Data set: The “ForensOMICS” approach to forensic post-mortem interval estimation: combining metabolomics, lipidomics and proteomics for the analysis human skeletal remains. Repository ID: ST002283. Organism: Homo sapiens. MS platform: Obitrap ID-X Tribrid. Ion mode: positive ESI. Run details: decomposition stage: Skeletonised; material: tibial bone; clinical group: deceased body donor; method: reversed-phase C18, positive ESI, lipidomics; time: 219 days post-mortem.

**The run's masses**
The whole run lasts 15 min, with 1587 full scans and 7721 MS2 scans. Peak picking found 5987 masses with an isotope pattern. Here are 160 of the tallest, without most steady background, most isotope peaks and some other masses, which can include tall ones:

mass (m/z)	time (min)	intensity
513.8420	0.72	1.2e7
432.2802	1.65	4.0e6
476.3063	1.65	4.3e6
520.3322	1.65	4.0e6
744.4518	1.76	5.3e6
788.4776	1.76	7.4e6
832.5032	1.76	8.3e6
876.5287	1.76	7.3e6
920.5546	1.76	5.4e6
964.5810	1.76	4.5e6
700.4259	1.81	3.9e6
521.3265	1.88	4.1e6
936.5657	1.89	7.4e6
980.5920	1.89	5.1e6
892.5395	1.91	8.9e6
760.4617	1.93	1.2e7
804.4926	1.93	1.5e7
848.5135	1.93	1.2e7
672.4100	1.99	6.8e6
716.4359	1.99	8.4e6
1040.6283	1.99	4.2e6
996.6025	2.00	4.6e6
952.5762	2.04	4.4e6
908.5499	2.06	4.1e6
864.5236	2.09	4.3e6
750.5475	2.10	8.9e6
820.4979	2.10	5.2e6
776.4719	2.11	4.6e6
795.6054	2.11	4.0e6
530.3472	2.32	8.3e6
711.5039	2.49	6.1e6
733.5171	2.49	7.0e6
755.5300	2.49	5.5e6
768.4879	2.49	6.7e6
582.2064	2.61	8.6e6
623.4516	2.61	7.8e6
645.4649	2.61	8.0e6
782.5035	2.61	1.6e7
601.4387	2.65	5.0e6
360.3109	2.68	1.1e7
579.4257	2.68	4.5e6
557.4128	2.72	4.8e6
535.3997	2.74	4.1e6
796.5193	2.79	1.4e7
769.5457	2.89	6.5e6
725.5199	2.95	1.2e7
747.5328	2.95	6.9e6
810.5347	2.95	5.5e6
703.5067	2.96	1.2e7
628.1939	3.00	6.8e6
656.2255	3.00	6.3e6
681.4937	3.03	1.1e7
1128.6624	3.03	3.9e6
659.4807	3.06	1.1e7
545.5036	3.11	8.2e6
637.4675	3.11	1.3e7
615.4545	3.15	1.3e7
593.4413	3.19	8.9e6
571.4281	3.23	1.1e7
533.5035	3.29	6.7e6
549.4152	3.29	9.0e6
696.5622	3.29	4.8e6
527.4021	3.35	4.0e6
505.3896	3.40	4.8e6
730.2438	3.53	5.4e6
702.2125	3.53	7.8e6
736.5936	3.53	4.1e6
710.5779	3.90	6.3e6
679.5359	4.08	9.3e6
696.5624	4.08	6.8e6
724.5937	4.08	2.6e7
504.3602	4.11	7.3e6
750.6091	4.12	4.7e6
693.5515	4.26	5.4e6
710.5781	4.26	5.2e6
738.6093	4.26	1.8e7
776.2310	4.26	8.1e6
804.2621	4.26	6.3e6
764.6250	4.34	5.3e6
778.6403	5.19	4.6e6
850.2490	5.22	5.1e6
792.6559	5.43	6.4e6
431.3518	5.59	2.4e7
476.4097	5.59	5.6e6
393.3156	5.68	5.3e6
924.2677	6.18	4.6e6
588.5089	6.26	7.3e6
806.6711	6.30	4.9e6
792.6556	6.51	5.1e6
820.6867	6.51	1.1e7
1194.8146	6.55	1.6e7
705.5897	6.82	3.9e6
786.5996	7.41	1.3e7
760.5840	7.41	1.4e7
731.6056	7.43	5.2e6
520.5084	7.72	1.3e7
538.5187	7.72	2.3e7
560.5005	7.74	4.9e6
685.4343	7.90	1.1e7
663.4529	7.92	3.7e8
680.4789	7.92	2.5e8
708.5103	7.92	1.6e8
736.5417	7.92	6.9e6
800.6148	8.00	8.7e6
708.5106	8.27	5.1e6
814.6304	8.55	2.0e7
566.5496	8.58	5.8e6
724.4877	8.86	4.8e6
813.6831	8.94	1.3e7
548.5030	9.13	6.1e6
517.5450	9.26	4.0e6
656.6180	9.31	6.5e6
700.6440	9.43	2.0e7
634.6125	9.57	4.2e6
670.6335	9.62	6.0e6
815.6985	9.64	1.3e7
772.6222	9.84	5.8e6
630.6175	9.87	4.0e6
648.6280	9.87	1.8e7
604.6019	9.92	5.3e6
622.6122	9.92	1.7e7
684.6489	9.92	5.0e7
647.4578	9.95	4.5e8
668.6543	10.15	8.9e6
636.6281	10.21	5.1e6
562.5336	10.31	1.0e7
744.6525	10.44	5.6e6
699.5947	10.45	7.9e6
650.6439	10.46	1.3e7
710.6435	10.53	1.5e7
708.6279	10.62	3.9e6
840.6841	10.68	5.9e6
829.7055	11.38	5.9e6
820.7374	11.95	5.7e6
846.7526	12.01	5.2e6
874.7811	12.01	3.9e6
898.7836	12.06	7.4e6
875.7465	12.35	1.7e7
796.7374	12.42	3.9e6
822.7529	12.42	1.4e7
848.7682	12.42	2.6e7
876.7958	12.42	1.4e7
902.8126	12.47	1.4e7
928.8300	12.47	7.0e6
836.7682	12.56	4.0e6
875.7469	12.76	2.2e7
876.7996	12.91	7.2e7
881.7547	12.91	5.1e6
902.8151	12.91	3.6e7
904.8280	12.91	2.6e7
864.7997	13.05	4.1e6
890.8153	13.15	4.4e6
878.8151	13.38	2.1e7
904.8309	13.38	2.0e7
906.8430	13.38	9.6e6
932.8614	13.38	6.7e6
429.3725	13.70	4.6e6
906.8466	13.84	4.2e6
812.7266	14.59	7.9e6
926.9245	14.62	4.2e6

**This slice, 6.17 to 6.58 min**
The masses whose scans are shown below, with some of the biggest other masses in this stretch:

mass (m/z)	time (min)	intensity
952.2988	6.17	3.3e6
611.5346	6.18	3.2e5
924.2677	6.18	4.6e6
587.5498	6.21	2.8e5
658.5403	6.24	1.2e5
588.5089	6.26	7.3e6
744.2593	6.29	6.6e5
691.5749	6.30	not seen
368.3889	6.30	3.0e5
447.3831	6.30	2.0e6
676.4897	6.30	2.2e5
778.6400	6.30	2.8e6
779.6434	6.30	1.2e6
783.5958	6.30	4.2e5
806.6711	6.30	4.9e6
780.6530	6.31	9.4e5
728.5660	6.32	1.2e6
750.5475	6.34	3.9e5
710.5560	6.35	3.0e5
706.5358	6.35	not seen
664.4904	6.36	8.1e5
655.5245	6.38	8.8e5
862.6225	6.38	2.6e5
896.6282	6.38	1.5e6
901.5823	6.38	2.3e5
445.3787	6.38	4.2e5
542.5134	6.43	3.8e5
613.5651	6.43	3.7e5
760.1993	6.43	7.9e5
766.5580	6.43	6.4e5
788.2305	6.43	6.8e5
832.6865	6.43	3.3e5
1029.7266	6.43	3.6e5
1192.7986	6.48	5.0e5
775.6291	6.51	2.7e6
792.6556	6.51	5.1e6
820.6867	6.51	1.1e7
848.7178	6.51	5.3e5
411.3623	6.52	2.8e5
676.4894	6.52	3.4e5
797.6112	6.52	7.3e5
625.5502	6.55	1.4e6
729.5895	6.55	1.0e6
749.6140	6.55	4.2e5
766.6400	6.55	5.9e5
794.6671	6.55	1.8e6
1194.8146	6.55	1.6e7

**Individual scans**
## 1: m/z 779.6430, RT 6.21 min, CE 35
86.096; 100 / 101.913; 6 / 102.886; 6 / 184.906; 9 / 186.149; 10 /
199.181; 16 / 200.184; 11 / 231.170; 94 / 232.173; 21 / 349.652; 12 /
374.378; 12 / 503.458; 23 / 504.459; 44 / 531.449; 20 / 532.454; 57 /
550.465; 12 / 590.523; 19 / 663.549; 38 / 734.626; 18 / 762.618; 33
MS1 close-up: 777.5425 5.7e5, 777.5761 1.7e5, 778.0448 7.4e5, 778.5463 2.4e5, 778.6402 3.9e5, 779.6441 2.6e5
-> Tentative composition C44H84N5O6+. The selected precursor is its M+1 isotope peak.

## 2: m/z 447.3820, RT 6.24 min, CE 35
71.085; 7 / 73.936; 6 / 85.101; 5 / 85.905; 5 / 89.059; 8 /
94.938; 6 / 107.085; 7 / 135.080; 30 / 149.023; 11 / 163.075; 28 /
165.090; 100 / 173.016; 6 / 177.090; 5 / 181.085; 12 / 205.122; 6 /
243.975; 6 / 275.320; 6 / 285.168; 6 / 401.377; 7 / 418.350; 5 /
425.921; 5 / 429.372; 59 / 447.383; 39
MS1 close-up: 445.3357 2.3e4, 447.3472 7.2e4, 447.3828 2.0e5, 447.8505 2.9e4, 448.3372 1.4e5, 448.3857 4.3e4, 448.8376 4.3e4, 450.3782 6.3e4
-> C29H51O3+; most likely C29H50O3 as [M+H]+. No structure assigned. Likely class: Prenol lipids.
Assigned peaks: 447.383: C29H51O3+ (precursor); 429.372: C29H49O2+; 401.377: C28H49O+; 205.122: C13H17O2+; 181.085: C10H13O3+; 177.090: C11H13O2+; 165.090: C10H13O2+; 163.075: C10H11O2+; 135.080: C9H11O+; 107.085: C8H11+; 85.101: C6H13+; 71.085: C5H11+
Ranked candidates for C29H50O3 [M+H]+: Tocopherylquinone, CC1=C(C)C(=O)C(CCC(C)(O)CCCC(C)CCCC(C)CCCC(C)C)=C(C)C1=O 0.38; Cc1c(O)c(C)c2c(c1CO)OC(C)(CCCC(C)CCCC(C)CCCC(C)C)CC2 0.17; CC1=C(C)C2=C(CCC(C)(CCCC(C)CCCC(C)CCCC(C)C)O2)C(C)(O)C1=O 0.06; CC1=C(C)C2(O)OC(C)(CCCC(C)CCCC(C)CCCC(C)C)CCC2=C(C)C1=O 0.05; CCCCCCCCCCCCCCCCC1(C)CCC2=C(C)C(=O)C(C)=C(C)C2(O)O1 0.05; none of these 0.29

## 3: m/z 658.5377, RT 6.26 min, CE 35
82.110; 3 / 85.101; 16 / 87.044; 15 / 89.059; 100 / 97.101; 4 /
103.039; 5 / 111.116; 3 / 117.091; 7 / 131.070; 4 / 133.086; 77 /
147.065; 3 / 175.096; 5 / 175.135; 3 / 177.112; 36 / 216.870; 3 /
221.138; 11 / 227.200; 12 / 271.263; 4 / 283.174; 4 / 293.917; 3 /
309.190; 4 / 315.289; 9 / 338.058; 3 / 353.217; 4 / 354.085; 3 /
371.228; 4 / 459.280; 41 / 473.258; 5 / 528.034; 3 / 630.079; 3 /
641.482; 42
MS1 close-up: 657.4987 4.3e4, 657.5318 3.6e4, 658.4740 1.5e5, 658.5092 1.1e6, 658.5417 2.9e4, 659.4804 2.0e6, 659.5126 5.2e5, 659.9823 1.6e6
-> Tentative composition C41H72NO5+. The spectrum may be mixed.
Assigned peaks: 315.289: C19H39O3+; 271.263: C17H35O2+; 227.200: C14H27O2+; 175.096: C8H15O4+; 117.091: C6H13O2+; 103.039: C4H7O3+; 97.101: C7H13+; 87.044: C4H7O2+; 85.101: C6H13+

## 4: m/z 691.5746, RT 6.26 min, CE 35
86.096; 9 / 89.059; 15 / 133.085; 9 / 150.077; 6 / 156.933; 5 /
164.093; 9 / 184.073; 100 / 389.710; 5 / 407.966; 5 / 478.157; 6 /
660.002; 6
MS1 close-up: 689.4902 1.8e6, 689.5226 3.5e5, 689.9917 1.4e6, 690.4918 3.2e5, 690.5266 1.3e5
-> Level 3: SM 33:0;O2 | C38H79N2O6P | [M+H]+.
Assigned peaks: 184.073: C5H15NO4P+; 86.096: C5H12N+

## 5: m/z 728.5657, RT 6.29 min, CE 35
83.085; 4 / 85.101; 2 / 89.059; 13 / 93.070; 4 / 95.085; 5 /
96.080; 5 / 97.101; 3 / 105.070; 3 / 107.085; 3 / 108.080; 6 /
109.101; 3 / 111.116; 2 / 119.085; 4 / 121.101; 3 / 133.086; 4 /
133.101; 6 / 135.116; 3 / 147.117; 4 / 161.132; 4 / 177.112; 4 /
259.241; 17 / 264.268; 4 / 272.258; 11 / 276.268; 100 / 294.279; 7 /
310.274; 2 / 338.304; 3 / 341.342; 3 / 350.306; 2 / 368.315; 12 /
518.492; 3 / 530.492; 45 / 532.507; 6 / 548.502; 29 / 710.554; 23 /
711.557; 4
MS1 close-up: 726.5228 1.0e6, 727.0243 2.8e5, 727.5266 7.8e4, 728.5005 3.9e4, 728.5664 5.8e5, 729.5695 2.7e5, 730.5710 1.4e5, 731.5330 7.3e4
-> C41H78NO9+; most likely C41H77NO9 as [M+H]+. No structure assigned. Likely class: Sphingolipids.
Assigned peaks: 710.554: C41H76NO8+; 548.502: C35H66NO3+; 532.507: C35H66NO2+; 530.492: C35H64NO2+; 368.315: C22H42NO3+; 294.279: C19H36NO+; 276.268: C19H34N+; 272.258: C16H34NO2+; 264.268: C18H34N+; 259.241: C19H31+; 108.080: C7H10N+; 96.080: C6H10N+; 95.085: C7H11+; 93.070: C7H9+; 83.085: C6H11+

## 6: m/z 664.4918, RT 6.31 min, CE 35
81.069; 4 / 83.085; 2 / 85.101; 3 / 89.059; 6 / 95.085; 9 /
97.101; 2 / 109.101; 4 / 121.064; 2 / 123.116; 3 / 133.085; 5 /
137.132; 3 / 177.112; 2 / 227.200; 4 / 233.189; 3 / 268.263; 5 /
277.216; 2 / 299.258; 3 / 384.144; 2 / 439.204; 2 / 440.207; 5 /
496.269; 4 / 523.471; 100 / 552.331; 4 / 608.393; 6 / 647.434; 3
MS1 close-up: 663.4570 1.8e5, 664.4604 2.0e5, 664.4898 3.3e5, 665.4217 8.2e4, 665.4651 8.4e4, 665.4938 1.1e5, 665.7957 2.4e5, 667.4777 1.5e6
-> PE 30:0, C35H70NO8P, [M+H]+; phosphatidylethanolamine by its class-specific fragments.
Assigned peaks: 523.471: C33H63O4+; 268.263: C17H34NO+; 227.200: C14H27O2+; 109.101: C8H13+; 95.085: C7H11+; 81.069: C6H9+

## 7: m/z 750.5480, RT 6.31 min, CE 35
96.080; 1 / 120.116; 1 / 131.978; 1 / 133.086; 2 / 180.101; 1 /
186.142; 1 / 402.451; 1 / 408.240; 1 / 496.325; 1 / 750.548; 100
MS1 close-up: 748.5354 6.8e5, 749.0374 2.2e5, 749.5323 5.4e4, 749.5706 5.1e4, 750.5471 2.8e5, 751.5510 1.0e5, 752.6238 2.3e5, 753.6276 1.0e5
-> Elutes with scan 5, and together they fit one molecule, C41H77NO9, as [M+H]+ there and [M+Na]+ here. Probably HexCer 35:2;O3, C41H77NO9, as [M+Na]+. This ion alone may not settle the call.
Assigned peaks: 750.548: C41H77NNaO9+ (precursor); 180.101: C10H14NO2+; 96.080: C6H10N+

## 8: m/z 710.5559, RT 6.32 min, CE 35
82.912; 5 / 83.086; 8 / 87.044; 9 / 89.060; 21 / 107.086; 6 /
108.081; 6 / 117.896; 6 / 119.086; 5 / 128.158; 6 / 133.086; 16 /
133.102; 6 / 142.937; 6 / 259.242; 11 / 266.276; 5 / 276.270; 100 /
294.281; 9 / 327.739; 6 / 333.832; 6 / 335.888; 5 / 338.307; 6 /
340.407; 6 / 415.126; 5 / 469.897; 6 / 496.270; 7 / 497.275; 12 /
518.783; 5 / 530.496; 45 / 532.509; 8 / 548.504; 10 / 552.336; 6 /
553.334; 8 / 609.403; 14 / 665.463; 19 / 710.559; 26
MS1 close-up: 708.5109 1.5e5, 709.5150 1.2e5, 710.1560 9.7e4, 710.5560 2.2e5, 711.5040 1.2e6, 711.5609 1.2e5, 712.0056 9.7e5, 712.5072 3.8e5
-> Comes out with scan 5, and the two masses fit one molecule, C41H77NO9, as [M+H]+ there and [M+H-H2O]+ here. That would make the ion C41H76NO8+.

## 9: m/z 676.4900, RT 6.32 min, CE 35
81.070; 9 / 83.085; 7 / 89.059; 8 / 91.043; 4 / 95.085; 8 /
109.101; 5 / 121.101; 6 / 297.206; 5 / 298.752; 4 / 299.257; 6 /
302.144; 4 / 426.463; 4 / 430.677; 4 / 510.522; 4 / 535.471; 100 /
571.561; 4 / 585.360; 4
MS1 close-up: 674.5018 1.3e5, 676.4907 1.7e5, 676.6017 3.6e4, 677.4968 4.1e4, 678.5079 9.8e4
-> Lipid: PE 31:1 (C36H70NO8P, [M+H]+). Sum composition; the individual chains are not resolved.
Assigned peaks: 535.471: C34H63O4+; 299.257: C18H35O3+; 297.206: C17H29O4+; 121.101: C9H13+; 109.101: C8H13+; 95.085: C7H11+; 83.085: C6H11+; 81.070: C6H9+

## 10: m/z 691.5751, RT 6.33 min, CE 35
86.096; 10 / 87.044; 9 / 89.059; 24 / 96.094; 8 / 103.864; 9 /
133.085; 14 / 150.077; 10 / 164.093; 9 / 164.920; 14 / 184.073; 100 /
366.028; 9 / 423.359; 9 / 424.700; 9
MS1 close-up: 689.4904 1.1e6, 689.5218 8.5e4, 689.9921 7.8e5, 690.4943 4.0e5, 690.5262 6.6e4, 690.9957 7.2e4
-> SM 33:0;O2, C38H79N2O6P, [M+H]+; sphingomyelin by its class-specific fragments.
Assigned peaks: 423.359: C23H52O4P+; 184.073: C5H15NO4P+; 87.044: C4H7O2+; 86.096: C5H12N+

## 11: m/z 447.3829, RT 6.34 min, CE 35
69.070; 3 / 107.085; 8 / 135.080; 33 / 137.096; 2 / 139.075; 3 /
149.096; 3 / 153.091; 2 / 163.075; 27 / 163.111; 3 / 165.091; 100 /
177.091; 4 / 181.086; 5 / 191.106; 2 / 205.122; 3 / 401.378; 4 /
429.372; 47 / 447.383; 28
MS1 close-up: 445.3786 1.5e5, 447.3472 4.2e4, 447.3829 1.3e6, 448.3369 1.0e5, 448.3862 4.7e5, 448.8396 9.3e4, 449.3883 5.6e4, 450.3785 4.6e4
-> Composition C29H51O3+; not identified further. Likely class: Prenol lipids.
Assigned peaks: 447.383: C29H51O3+ (precursor); 429.372: C29H49O2+; 181.086: C10H13O3+; 165.091: C10H13O2+; 163.075: C10H11O2+; 135.080: C9H11O+; 107.085: C8H11+

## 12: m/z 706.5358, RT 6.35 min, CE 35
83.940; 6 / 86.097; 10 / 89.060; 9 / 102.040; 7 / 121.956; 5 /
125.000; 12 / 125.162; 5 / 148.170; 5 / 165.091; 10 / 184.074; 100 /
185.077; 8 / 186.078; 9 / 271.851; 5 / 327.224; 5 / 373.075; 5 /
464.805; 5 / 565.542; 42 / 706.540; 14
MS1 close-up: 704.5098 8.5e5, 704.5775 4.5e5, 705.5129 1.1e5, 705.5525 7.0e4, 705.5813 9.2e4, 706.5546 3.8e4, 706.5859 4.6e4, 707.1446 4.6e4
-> Lipid: PC 30:0 (C38H76NO8P, [M+H]+).
Assigned peaks: 706.540: C38H77NO8P+ (precursor); 165.091: C10H13O2+; 125.000: C2H6O4P+; 86.097: C5H12N+

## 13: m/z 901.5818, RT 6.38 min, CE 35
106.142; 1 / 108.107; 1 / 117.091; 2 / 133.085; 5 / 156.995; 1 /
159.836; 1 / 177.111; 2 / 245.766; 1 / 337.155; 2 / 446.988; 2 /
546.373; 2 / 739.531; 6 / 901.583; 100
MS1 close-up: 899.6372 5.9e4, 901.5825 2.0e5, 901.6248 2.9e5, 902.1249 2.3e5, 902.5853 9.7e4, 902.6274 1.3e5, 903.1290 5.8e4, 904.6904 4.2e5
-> C46H86NaO15+; most likely C46H86O15 as [M+Na]+. No structure assigned. This ion alone may not settle the call. The spectrum may be mixed.
Assigned peaks: 901.583: C46H86NaO15+ (precursor); 739.531: C40H76NaO10+; 177.111: C8H17O4+; 117.091: C6H13O2+

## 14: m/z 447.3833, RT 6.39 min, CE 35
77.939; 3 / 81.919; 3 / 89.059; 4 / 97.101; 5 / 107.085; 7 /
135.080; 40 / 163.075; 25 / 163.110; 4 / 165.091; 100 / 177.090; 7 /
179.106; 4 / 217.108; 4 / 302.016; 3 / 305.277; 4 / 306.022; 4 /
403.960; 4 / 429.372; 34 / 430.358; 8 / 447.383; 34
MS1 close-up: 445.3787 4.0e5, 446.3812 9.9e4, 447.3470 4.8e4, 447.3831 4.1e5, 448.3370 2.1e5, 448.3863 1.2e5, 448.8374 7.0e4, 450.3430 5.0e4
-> C29H51O3+; most likely C29H50O3 as [M+H]+. No structure assigned. Likely class: Prenol lipids.
Assigned peaks: 447.383: C29H51O3+ (precursor); 429.372: C29H49O2+; 179.106: C11H15O2+; 177.090: C11H13O2+; 165.091: C10H13O2+; 163.075: C10H11O2+; 135.080: C9H11O+; 107.085: C8H11+; 97.101: C7H13+
Ranked candidates for C29H50O3 [M+H]+: Tocopherylquinone, CC1=C(C)C(=O)C(CCC(C)(O)CCCC(C)CCCC(C)CCCC(C)C)=C(C)C1=O 0.50; CC1=C(C)C(=O)C2(CCC(C)CCCC(C)CCCC(C)CCCC(C)C)OC2(C)C1=O 0.06; CC1=C(C)C2=C(CCC(C)(CCCC(C)CCCC(C)CCCC(C)C)O2)C(C)(O)C1=O 0.06; Cc1c(O)c(C)c2c(c1CO)OC(C)(CCCC(C)CCCC(C)CCCC(C)C)CC2 0.05; CC1=C(C)C(C)(O)C(=O)C2=C1OC(C)(CCCC(C)CCCC(C)CCCC(C)C)CC2 0.04; none of these 0.29

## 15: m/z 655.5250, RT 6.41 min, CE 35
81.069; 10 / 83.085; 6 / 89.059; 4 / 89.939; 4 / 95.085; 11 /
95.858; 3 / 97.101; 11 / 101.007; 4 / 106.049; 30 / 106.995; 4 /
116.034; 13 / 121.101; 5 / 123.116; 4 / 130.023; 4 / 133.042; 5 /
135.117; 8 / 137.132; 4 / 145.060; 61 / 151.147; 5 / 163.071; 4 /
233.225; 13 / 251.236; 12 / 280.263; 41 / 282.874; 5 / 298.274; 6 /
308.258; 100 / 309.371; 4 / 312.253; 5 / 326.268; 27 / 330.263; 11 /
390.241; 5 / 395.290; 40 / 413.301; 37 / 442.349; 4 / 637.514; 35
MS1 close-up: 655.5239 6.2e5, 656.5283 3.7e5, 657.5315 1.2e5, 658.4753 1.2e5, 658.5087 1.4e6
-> Composition C37H71N2O7+; not identified further. Likely class: Carboxylic acids and derivatives.
Assigned peaks: 637.514: C37H69N2O6+; 413.301: C22H41N2O5+; 395.290: C22H39N2O4+; 330.263: C18H36NO4+; 326.268: C19H36NO3+; 312.253: C18H34NO3+; 308.258: C19H34NO2+; 298.274: C18H36NO2+; 280.263: C18H34NO+; 251.236: C17H31O+; 233.225: C17H29+; 163.071: C5H11N2O4+; 151.147: C11H19+; 145.060: C5H9N2O3+; 137.132: C10H17+; 135.117: C10H15+; 121.101: C9H13+; 116.034: C4H6NO3+; 106.049: C3H8NO3+; 97.101: C7H13+; 95.085: C7H11+; 83.085: C6H11+; 81.069: C6H9+

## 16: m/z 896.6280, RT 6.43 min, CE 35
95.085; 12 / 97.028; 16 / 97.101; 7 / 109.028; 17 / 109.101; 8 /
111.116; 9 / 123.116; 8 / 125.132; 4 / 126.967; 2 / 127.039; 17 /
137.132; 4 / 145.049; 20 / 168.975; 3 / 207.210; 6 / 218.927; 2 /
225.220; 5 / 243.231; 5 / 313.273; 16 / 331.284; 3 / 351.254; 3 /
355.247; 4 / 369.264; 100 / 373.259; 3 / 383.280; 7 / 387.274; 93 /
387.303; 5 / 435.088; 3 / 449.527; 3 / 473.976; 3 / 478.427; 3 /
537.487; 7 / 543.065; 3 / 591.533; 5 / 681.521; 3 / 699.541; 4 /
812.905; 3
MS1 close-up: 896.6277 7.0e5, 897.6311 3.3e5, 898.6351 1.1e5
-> Comes out with scan 13, and the two masses fit one molecule, C46H86O15, as [M+Na]+ there and [M+NH4]+ here. That would make the ion C46H90NO15+.
Assigned peaks: 591.533: C38H71O4+; 537.487: C34H65O4+; 387.303: C29H39+; 387.274: C21H39O6+; 369.264: C21H37O5+; 313.273: C19H37O3+; 243.231: C15H31O2+; 225.220: C15H29O+; 207.210: C15H27+; 145.049: C6H9O4+; 127.039: C6H7O3+; 125.132: C9H17+; 123.116: C9H15+; 111.116: C8H15+; 109.101: C8H13+; 109.028: C6H5O2+; 97.101: C7H13+; 97.028: C5H5O2+; 95.085: C7H11+

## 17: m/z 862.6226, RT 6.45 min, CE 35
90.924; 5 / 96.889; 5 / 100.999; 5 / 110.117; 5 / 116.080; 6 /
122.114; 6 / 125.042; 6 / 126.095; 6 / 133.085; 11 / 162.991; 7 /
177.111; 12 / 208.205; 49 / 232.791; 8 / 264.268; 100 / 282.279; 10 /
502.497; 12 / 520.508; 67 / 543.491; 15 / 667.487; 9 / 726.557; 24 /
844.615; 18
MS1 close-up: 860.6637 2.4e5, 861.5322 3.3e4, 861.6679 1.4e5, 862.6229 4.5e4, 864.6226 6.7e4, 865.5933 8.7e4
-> C46H88NO13+; most likely C46H87NO13 as [M+H]+. No structure assigned. Likely class: Sphingolipids.
Assigned peaks: 844.615: C46H86NO12+; 520.508: C34H66NO2+; 502.497: C34H64NO+; 282.279: C18H36NO+; 264.268: C18H34N+; 208.205: C14H26N+

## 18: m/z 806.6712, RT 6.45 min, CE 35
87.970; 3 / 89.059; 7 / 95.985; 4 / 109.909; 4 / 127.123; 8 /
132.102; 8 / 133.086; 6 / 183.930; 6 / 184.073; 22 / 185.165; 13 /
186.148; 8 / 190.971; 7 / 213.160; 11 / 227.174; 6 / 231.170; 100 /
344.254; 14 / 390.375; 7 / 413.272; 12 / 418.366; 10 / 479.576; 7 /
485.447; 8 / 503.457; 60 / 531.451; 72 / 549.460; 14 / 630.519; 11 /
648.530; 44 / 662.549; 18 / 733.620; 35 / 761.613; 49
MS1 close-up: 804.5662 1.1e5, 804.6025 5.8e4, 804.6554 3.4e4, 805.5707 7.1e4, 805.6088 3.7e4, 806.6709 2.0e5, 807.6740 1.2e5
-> Precursor loses C2H7N to 761.613. Fragments with one fitting formula: 132.102 C6H14NO2+, 127.123 C7H15N2+, 89.059 C4H9O2+. No confident formula. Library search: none.

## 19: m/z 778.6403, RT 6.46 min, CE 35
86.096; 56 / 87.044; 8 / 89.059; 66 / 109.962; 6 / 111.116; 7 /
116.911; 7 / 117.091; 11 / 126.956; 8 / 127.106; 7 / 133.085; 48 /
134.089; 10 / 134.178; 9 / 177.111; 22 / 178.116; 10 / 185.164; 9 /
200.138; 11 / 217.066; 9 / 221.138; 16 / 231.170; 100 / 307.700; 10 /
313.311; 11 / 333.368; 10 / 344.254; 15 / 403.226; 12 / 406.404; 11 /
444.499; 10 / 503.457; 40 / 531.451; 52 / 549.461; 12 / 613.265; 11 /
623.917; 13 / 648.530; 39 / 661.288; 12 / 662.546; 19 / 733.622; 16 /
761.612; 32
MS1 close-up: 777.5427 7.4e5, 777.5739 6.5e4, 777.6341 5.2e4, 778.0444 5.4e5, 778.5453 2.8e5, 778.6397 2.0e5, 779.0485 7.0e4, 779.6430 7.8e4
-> Tentative composition C44H84N5O6+. This scan alone may not settle the call. The spectrum may be mixed.
Assigned peaks: 761.612: C44H81N4O6+; 662.546: C39H72N3O5+; 648.530: C38H70N3O5+; 549.461: C33H61N2O4+; 531.451: C33H59N2O3+; 503.457: C32H59N2O2+; 406.404: C27H52NO+; 403.226: C27H31O3+; 344.254: C17H34N3O4+; 231.170: C11H23N2O3+; 200.138: C9H18N3O2+; 185.164: C10H21N2O+; 117.091: C6H13O2+; 111.116: C8H15+; 87.044: C4H7O2+; 86.096: C5H12N+

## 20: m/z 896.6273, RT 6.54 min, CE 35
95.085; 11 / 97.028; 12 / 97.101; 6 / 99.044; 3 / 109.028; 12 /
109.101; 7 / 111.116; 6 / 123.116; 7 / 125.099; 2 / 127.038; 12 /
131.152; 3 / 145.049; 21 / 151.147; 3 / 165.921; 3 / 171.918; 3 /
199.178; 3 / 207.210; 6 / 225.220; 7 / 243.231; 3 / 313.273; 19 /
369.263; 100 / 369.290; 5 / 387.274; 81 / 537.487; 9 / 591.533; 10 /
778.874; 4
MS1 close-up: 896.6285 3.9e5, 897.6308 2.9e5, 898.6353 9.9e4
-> Appears at about the same time as scan 13, and together they fit one molecule, C46H86O15, as [M+Na]+ there and [M+NH4]+ here. That would make the ion C46H90NO15+.
Assigned peaks: 591.533: C38H71O4+; 537.487: C34H65O4+; 387.274: C21H39O6+; 369.263: C21H37O5+; 313.273: C19H37O3+; 225.220: C15H29O+; 207.210: C15H27+; 145.049: C6H9O4+; 127.038: C6H7O3+; 123.116: C9H15+; 111.116: C8H15+; 109.101: C8H13+; 109.028: C6H5O2+; 97.101: C7H13+; 97.028: C5H5O2+; 95.085: C7H11+

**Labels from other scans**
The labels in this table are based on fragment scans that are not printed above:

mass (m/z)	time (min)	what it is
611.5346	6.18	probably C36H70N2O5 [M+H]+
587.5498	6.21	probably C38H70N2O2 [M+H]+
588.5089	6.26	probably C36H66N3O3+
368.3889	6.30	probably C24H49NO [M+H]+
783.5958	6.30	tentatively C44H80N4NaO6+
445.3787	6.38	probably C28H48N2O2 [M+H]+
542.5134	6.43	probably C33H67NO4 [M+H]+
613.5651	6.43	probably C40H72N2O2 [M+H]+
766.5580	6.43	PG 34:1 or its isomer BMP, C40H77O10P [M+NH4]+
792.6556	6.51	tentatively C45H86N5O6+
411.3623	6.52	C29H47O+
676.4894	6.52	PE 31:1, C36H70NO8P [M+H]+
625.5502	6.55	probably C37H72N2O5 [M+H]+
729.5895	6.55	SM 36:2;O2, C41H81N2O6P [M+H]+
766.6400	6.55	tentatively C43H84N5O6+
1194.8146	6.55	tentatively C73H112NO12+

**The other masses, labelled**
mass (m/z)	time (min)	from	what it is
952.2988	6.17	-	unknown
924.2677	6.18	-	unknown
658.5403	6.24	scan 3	tentatively C41H72NO5+ (the spectrum may be mixed)
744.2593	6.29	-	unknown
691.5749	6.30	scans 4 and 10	SM 33:0;O2, C38H79N2O6P [M+H]+ (not in the survey scan, so doubtful)
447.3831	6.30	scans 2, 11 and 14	probably C29H50O3 [M+H]+
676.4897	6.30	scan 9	PE 31:1, C36H70NO8P [M+H]+
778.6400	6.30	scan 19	tentatively C44H84N5O6+ (the spectrum may be mixed)
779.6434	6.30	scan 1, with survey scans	probably an isotope peak of 778.6400
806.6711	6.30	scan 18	unknown
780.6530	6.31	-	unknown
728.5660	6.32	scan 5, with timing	probably [M+H]+ of the molecule that gives 750.5475 (likely HexCer 35:2;O3)
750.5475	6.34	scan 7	likely HexCer 35:2;O3, C41H77NO9 [M+Na]+
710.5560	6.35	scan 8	tentatively C41H76NO8+
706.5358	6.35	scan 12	PC 30:0, C38H76NO8P [M+H]+ (not in the survey scan, so doubtful)
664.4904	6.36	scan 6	PE 30:0, C35H70NO8P [M+H]+
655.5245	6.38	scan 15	C37H71N2O7+
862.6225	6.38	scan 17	probably C46H87NO13 [M+H]+
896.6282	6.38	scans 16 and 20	probably C46H86O15 [M+NH4]+
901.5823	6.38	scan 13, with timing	probably [M+Na]+ of the molecule that gives 896.6282 (C46H86O15)
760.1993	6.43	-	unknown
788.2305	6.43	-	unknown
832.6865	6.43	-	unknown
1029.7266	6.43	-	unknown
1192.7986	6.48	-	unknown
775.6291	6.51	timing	probably [M+H]+ of the molecule that gives 792.6556 (tentatively C45H82N4O6)
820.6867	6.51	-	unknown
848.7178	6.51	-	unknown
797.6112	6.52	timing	probably [M+Na]+ of the molecule that gives 792.6556 (tentatively C45H82N4O6)
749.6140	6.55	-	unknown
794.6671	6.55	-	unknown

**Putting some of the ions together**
- At 6.34 min, 2 masses probably come from one molecule, likely HexCer 35:2;O3 (C41H77NO9): 750.5475 [M+Na]+ and 728.5660 [M+H]+.
- At 6.38 min, 2 masses probably come from one molecule, C46H86O15: 896.6282 [M+NH4]+ and 901.5823 [M+Na]+.
- At 6.51 min, 3 masses probably come from one molecule, C45H82N4O6: 792.6556 [M+NH4]+, 775.6291 [M+H]+ and 797.6112 [M+Na]+.